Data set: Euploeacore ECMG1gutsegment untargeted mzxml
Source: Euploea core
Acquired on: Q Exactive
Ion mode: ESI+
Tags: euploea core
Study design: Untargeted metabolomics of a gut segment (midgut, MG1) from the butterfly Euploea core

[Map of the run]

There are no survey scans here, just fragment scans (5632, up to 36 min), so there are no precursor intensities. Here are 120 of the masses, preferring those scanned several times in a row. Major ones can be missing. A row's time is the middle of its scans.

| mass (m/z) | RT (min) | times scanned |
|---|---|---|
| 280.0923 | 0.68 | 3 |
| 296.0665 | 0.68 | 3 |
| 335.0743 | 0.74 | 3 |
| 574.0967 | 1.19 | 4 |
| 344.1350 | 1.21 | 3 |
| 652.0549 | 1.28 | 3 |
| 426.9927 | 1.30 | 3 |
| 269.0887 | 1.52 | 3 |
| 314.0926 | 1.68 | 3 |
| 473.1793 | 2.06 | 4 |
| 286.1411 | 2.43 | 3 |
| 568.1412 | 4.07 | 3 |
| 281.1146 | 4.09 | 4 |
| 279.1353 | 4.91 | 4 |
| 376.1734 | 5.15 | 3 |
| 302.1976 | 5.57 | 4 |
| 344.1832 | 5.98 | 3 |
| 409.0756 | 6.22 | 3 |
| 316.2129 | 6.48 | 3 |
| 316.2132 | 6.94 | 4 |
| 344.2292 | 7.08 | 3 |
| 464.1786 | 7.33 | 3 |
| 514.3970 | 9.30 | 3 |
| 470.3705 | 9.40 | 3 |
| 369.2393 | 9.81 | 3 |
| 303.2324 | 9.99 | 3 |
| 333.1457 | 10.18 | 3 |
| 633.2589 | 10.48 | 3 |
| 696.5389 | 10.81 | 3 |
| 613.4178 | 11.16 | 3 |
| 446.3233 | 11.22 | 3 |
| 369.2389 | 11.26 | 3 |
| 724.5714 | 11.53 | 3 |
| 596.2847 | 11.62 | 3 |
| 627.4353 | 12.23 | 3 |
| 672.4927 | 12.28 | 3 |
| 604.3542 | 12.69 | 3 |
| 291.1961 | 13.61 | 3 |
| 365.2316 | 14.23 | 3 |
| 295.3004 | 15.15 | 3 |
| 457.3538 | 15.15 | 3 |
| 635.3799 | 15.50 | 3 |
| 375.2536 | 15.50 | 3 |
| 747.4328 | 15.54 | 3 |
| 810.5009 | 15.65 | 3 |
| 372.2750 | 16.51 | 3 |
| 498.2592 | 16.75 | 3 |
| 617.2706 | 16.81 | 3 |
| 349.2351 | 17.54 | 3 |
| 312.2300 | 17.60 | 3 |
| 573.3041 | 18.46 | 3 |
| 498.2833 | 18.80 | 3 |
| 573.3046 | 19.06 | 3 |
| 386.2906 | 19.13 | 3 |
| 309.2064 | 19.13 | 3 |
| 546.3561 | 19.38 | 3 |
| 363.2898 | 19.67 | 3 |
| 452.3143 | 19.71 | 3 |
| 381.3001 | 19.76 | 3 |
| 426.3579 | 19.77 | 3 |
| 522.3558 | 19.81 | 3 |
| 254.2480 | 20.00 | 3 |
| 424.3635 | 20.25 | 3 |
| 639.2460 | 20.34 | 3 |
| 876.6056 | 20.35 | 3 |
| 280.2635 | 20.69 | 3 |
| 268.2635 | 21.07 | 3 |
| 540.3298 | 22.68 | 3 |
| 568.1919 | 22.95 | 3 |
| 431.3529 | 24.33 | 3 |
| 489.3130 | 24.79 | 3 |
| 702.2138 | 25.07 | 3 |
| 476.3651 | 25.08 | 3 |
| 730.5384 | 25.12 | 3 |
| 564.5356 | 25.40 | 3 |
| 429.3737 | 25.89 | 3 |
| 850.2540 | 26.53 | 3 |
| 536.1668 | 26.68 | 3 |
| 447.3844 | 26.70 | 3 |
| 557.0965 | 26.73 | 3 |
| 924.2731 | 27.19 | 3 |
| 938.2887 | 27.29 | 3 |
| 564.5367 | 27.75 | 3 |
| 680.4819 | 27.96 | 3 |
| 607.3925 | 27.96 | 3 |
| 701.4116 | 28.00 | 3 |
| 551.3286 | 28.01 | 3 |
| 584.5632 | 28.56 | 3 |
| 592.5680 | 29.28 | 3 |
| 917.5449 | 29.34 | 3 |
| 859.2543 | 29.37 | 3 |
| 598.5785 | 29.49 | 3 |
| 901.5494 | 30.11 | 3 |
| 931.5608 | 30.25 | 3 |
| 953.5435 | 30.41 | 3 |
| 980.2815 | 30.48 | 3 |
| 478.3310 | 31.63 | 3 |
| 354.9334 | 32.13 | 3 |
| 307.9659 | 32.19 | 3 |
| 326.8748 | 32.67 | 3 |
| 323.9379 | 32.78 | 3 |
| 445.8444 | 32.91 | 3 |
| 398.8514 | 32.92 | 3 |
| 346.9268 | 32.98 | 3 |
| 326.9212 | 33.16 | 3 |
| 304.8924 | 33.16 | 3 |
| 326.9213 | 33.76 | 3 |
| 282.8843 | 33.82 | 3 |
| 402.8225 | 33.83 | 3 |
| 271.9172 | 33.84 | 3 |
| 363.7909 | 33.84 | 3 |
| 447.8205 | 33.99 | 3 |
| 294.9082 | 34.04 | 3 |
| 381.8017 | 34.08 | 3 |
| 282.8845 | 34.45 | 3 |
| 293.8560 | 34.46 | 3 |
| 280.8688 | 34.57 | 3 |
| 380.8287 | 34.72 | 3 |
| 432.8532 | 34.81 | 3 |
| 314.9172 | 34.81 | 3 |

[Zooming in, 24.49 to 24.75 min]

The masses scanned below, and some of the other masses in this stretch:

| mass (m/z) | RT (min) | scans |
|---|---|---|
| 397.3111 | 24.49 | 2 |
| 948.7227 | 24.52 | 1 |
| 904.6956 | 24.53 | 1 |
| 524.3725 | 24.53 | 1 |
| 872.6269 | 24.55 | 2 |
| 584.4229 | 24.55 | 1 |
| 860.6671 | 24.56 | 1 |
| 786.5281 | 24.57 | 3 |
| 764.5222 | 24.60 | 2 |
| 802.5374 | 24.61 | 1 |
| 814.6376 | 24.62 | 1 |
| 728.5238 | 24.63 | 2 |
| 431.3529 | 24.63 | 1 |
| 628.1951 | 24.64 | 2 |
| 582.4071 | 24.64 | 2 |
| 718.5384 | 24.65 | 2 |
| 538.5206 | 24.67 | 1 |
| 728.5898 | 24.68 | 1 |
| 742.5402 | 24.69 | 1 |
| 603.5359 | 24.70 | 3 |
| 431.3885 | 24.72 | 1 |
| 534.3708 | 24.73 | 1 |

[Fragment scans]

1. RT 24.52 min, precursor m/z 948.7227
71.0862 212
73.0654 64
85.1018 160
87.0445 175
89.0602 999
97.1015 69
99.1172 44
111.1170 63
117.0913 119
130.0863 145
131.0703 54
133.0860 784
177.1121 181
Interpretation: Likely formula C48H98O16 ([M+NH4]+, ion C48H102NO16+). Estimated probability 0.87.
Ranked candidates for C48H98O16 [M+NH4]+:
  48% CCCCCCCCCCCCCCCCCCOCCOCCOCCOCCOCCOCCOCCOCCOCCOCCOCCOCCOCCOCCOCCO
  52% something else
Fragment ions:
  71.0862 C5H11+
  73.0654 C4H9O+
  85.1018 C6H13+
  87.0445 C4H7O2+
  89.0602 C4H9O2+
  97.1015 C7H13+
  99.1172 C7H15+
  111.1170 C8H15+
  117.0913 C6H13O2+
  131.0703 C6H11O3+
  133.0860 C6H13O3+
  177.1121 C8H17O4+

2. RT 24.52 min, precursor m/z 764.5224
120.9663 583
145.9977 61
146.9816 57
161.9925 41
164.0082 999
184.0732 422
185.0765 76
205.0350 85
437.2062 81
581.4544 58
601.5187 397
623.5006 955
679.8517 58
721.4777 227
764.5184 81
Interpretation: The ion is C41H76NNaO8P+. Estimated probability 0.98. Likely class: Glycerophospholipids.
Fragment ions:
  145.9977 C2H6NNaO3P+
  146.9816 C2H5NaO4P+
  161.9925 C2H6NNaO4P+
  164.0082 C2H8NNaO4P+
  437.2062 C21H35NaO6P+
  623.5006 C39H68NaO4+
  721.4777 C39H71NaO8P+ (loss of C2H5N)
  764.5184 C41H76NNaO8P+ (precursor)

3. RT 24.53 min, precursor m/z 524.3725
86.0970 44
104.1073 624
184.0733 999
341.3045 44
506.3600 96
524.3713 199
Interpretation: Level 3: LPC 18:0 | C26H54NO7P | [M+H]+.
Fragment ions:
  86.0970 C5H12N+
  104.1073 C5H14NO+
  184.0733 C5H15NO4P+
  341.3045 C21H41O3+
  506.3600 C26H53NO6P+ (loss of H2O)
  524.3713 C26H55NO7P+ (precursor)

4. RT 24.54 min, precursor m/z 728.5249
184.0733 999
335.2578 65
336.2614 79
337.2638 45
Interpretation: Level 3: PC 32:3 | C40H74NO8P | [M+H]+.
Fragment ions:
  184.0733 C5H15NO4P+
  335.2578 C21H35O3+

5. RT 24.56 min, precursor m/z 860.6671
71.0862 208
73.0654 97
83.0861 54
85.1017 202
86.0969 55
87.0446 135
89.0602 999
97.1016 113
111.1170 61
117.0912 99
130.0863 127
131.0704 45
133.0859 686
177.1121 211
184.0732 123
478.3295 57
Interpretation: [M+NH4]+ of C44H90O14; a weak lead is CCCCCCCCCCCCCCCCCCOCCOCCOCCOCCOCCOCCOCCOCCOCCOCCOCCOCCOCCO or something close to it. Estimated probability 0.57. Likely class: Organooxygen compounds.
Fragment ions:
  71.0862 C5H11+
  73.0654 C4H9O+
  83.0861 C6H11+
  85.1017 C6H13+
  87.0446 C4H7O2+
  89.0602 C4H9O2+
  97.1016 C7H13+
  111.1170 C8H15+
  117.0912 C6H13O2+
  131.0704 C6H11O3+
  133.0859 C6H13O3+
  177.1121 C8H17O4+

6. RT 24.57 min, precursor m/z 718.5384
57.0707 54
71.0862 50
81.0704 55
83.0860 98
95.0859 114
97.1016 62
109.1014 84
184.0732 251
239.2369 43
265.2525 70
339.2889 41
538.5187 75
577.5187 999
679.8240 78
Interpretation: The ion is C39H77NO8P+. Estimated probability 1.00. Likely class: Glycerophospholipids.
Fragment ions:
  57.0707 C4H9+
  71.0862 C5H11+
  81.0704 C6H9+
  83.0860 C6H11+
  95.0859 C7H11+
  97.1016 C7H13+
  109.1014 C8H13+
  184.0732 C5H15NO4P+
  239.2369 C16H31O+
  265.2525 C18H33O+
  339.2889 C21H39O3+
  538.5187 C34H68NO3+
  577.5187 C37H69O4+

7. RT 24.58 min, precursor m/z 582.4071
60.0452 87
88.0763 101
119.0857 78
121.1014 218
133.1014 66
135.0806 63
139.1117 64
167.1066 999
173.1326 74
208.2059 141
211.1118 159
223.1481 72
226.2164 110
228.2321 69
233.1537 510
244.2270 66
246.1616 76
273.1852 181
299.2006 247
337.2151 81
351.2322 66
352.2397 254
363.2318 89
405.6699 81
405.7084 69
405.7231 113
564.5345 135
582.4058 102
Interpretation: Small ions: 173.1326 C13H17+, 135.0806 C9H11O+, 133.1014 C10H13+, 121.1014 C9H13+, 119.0857 C9H11+, 88.0763 C4H10NO+, 60.0452 C2H6NO+.

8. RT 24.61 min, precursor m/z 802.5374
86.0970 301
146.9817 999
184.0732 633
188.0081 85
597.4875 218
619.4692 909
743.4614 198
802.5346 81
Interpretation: Likely formula C44H78NO8P ([M+Na]+, ion C44H78NNaO8P+). Estimated probability 0.94. Likely class: Glycerophospholipids.
Fragment ions:
  86.0970 C5H12N+
  146.9817 C2H5NaO4P+
  188.0081 C4H8NNaO4P+
  743.4614 C41H69NaO8P+ (loss of C3H9N)
  802.5346 C44H78NNaO8P+ (precursor)

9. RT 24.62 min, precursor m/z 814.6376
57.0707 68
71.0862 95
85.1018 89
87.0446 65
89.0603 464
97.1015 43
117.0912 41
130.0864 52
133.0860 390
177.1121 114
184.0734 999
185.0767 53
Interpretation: PC 38:2, C46H88NO8P, [M+H]+; phosphatidylcholine by its class-specific fragments.
Fragment ions:
  57.0707 C4H9+
  71.0862 C5H11+
  85.1018 C6H13+
  87.0446 C4H7O2+
  97.1015 C7H13+
  117.0912 C6H13O2+
  130.0864 C6H12NO2+
  184.0734 C5H15NO4P+

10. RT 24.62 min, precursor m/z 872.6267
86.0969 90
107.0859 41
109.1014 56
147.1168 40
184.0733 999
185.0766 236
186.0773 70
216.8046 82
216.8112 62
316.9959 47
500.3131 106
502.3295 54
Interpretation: Small ions: 109.1014 C8H13+, 86.0969 C5H12N+.

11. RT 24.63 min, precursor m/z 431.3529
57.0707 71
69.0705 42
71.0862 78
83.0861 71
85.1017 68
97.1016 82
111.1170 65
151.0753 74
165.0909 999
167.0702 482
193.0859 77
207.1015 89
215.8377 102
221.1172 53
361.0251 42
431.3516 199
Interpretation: Best ion formula, uncertain: C28H47O3+. This scan alone may not settle the call. Estimated probability 0.87.
Fragment ions:
  57.0707 C4H9+
  69.0705 C5H9+
  71.0862 C5H11+
  83.0861 C6H11+
  85.1017 C6H13+
  97.1016 C7H13+
  111.1170 C8H15+
  151.0753 C9H11O2+
  165.0909 C10H13O2+
  167.0702 C9H11O3+
  193.0859 C11H13O3+
  207.1015 C12H15O3+
  221.1172 C13H17O3+
  431.3516 C28H47O3+ (precursor)

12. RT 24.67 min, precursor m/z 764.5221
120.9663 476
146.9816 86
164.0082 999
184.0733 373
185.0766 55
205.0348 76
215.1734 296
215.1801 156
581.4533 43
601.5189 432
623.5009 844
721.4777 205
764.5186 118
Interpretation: The ion is C41H76NNaO8P+. Estimated probability 0.98. Likely class: Glycerophospholipids.
Fragment ions:
  146.9816 C2H5NaO4P+
  164.0082 C2H8NNaO4P+
  215.1801 C16H23+
  623.5009 C39H68NaO4+
  721.4777 C39H71NaO8P+ (loss of C2H5N)
  764.5186 C41H76NNaO8P+ (precursor)

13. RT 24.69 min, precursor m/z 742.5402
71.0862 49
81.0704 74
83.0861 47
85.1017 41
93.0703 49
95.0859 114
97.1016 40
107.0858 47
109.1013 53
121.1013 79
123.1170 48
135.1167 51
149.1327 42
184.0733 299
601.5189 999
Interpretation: The ion is C41H77NO8P+. Estimated probability 1.00. Likely class: Glycerophospholipids.
Fragment ions:
  71.0862 C5H11+
  81.0704 C6H9+
  83.0861 C6H11+
  85.1017 C6H13+
  93.0703 C7H9+
  95.0859 C7H11+
  97.1016 C7H13+
  107.0858 C8H11+
  109.1013 C8H13+
  121.1013 C9H13+
  123.1170 C9H15+
  135.1167 C10H15+
  149.1327 C11H17+
  184.0733 C5H15NO4P+
  601.5189 C39H69O4+

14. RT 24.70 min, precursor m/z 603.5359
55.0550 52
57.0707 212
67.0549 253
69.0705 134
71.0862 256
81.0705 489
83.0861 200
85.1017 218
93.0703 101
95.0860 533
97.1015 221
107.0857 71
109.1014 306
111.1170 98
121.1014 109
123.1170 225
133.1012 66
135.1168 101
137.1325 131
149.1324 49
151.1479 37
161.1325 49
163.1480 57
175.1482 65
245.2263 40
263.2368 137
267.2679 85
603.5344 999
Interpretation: The ion is C39H71O4+. Estimated probability 0.99. Likely class: Glycerolipids.
Fragment ions:
  55.0550 C4H7+
  57.0707 C4H9+
  67.0549 C5H7+
  69.0705 C5H9+
  71.0862 C5H11+
  81.0705 C6H9+
  83.0861 C6H11+
  85.1017 C6H13+
  93.0703 C7H9+
  95.0860 C7H11+
  97.1015 C7H13+
  107.0857 C8H11+
  109.1014 C8H13+
  111.1170 C8H15+
  121.1014 C9H13+
  123.1170 C9H15+
  133.1012 C10H13+
  135.1168 C10H15+
  137.1325 C10H17+
  149.1324 C11H17+
  151.1479 C11H19+
  161.1325 C12H17+
  163.1480 C12H19+
  175.1482 C13H19+
  245.2263 C18H29+
  263.2368 C18H31O+
  267.2679 C18H35O+
  603.5344 C39H71O4+ (precursor)

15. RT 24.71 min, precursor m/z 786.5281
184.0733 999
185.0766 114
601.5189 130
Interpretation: Best ion formula, uncertain: C42H77NO10P+. Estimated probability 0.79. Likely class: Glycerophospholipids.
Fragment ions:
  184.0733 C5H15NO4P+
  601.5189 C39H69O4+

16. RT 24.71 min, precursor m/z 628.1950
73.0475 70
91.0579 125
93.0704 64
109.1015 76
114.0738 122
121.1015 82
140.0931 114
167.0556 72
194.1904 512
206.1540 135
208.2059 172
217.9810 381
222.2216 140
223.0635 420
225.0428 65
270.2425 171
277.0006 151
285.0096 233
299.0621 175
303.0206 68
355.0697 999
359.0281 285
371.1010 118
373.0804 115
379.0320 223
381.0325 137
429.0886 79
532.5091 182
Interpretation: Small ions: 140.0931 C5H10N5+, 121.1015 C9H13+, 109.1015 C8H13+, 93.0704 C7H9+.

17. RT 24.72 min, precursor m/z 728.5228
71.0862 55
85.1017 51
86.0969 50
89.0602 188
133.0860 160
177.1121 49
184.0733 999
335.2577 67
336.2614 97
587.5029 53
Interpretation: Best ion formula, uncertain: C40H75NO8P+. Estimated probability 0.84. Likely class: Glycerophospholipids.
Fragment ions:
  71.0862 C5H11+
  85.1017 C6H13+
  86.0969 C5H12N+
  184.0733 C5H15NO4P+
  335.2577 C21H35O3+
  587.5029 C38H67O4+

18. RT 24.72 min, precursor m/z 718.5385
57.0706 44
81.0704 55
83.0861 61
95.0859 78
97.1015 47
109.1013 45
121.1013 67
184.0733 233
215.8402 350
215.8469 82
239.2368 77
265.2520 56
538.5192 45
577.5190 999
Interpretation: The ion is C39H77NO8P+. Estimated probability 0.99. Likely class: Glycerophospholipids.
Fragment ions:
  57.0706 C4H9+
  81.0704 C6H9+
  83.0861 C6H11+
  95.0859 C7H11+
  97.1015 C7H13+
  109.1013 C8H13+
  121.1013 C9H13+
  184.0733 C5H15NO4P+
  239.2368 C16H31O+
  265.2520 C18H33O+
  538.5192 C34H68NO3+
  577.5190 C37H69O4+

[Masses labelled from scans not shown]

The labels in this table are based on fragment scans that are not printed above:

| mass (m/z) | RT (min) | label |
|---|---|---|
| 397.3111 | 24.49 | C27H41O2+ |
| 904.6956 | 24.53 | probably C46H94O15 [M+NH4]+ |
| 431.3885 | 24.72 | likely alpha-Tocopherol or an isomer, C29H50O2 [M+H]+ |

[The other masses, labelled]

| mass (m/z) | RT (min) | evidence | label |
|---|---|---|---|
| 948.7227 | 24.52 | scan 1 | probably C48H98O16 [M+NH4]+ |
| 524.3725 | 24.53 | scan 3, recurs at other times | LPC 18:0, C26H54NO7P [M+H]+ (perhaps background, or a peak's tail) |
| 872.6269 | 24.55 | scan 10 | no label |
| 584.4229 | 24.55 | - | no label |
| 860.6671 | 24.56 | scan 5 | tentatively CCCCCCCCCCCCCCCCCCOCCOCCOCCOCCOCCOCCOCCOCCOCCOCCOCCOCCOCCO or an isomer, C44H90O14 [M+NH4]+, usually a lab contaminant |
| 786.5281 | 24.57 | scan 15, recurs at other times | tentatively C42H77NO10P+ (perhaps background, or a peak's tail) |
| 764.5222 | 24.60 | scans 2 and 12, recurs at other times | C41H76NNaO8P+ (perhaps background, or a peak's tail) |
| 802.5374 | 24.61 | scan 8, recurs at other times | probably C44H78NO8P [M+Na]+ (perhaps background, or a peak's tail) |
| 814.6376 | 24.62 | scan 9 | PC 38:2, C46H88NO8P [M+H]+ |
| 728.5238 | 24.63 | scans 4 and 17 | PC 32:3, C40H74NO8P [M+H]+ |
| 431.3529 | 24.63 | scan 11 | tentatively C28H47O3+ |
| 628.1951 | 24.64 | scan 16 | no label |
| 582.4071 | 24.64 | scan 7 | no label |
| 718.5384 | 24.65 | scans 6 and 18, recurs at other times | C39H77NO8P+ (perhaps background, or a peak's tail) |
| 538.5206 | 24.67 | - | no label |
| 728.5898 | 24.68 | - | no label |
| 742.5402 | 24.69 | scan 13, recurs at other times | C41H77NO8P+ (perhaps background, or a peak's tail) |
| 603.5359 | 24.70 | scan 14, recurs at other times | C39H71O4+ (perhaps background, or a peak's tail) |
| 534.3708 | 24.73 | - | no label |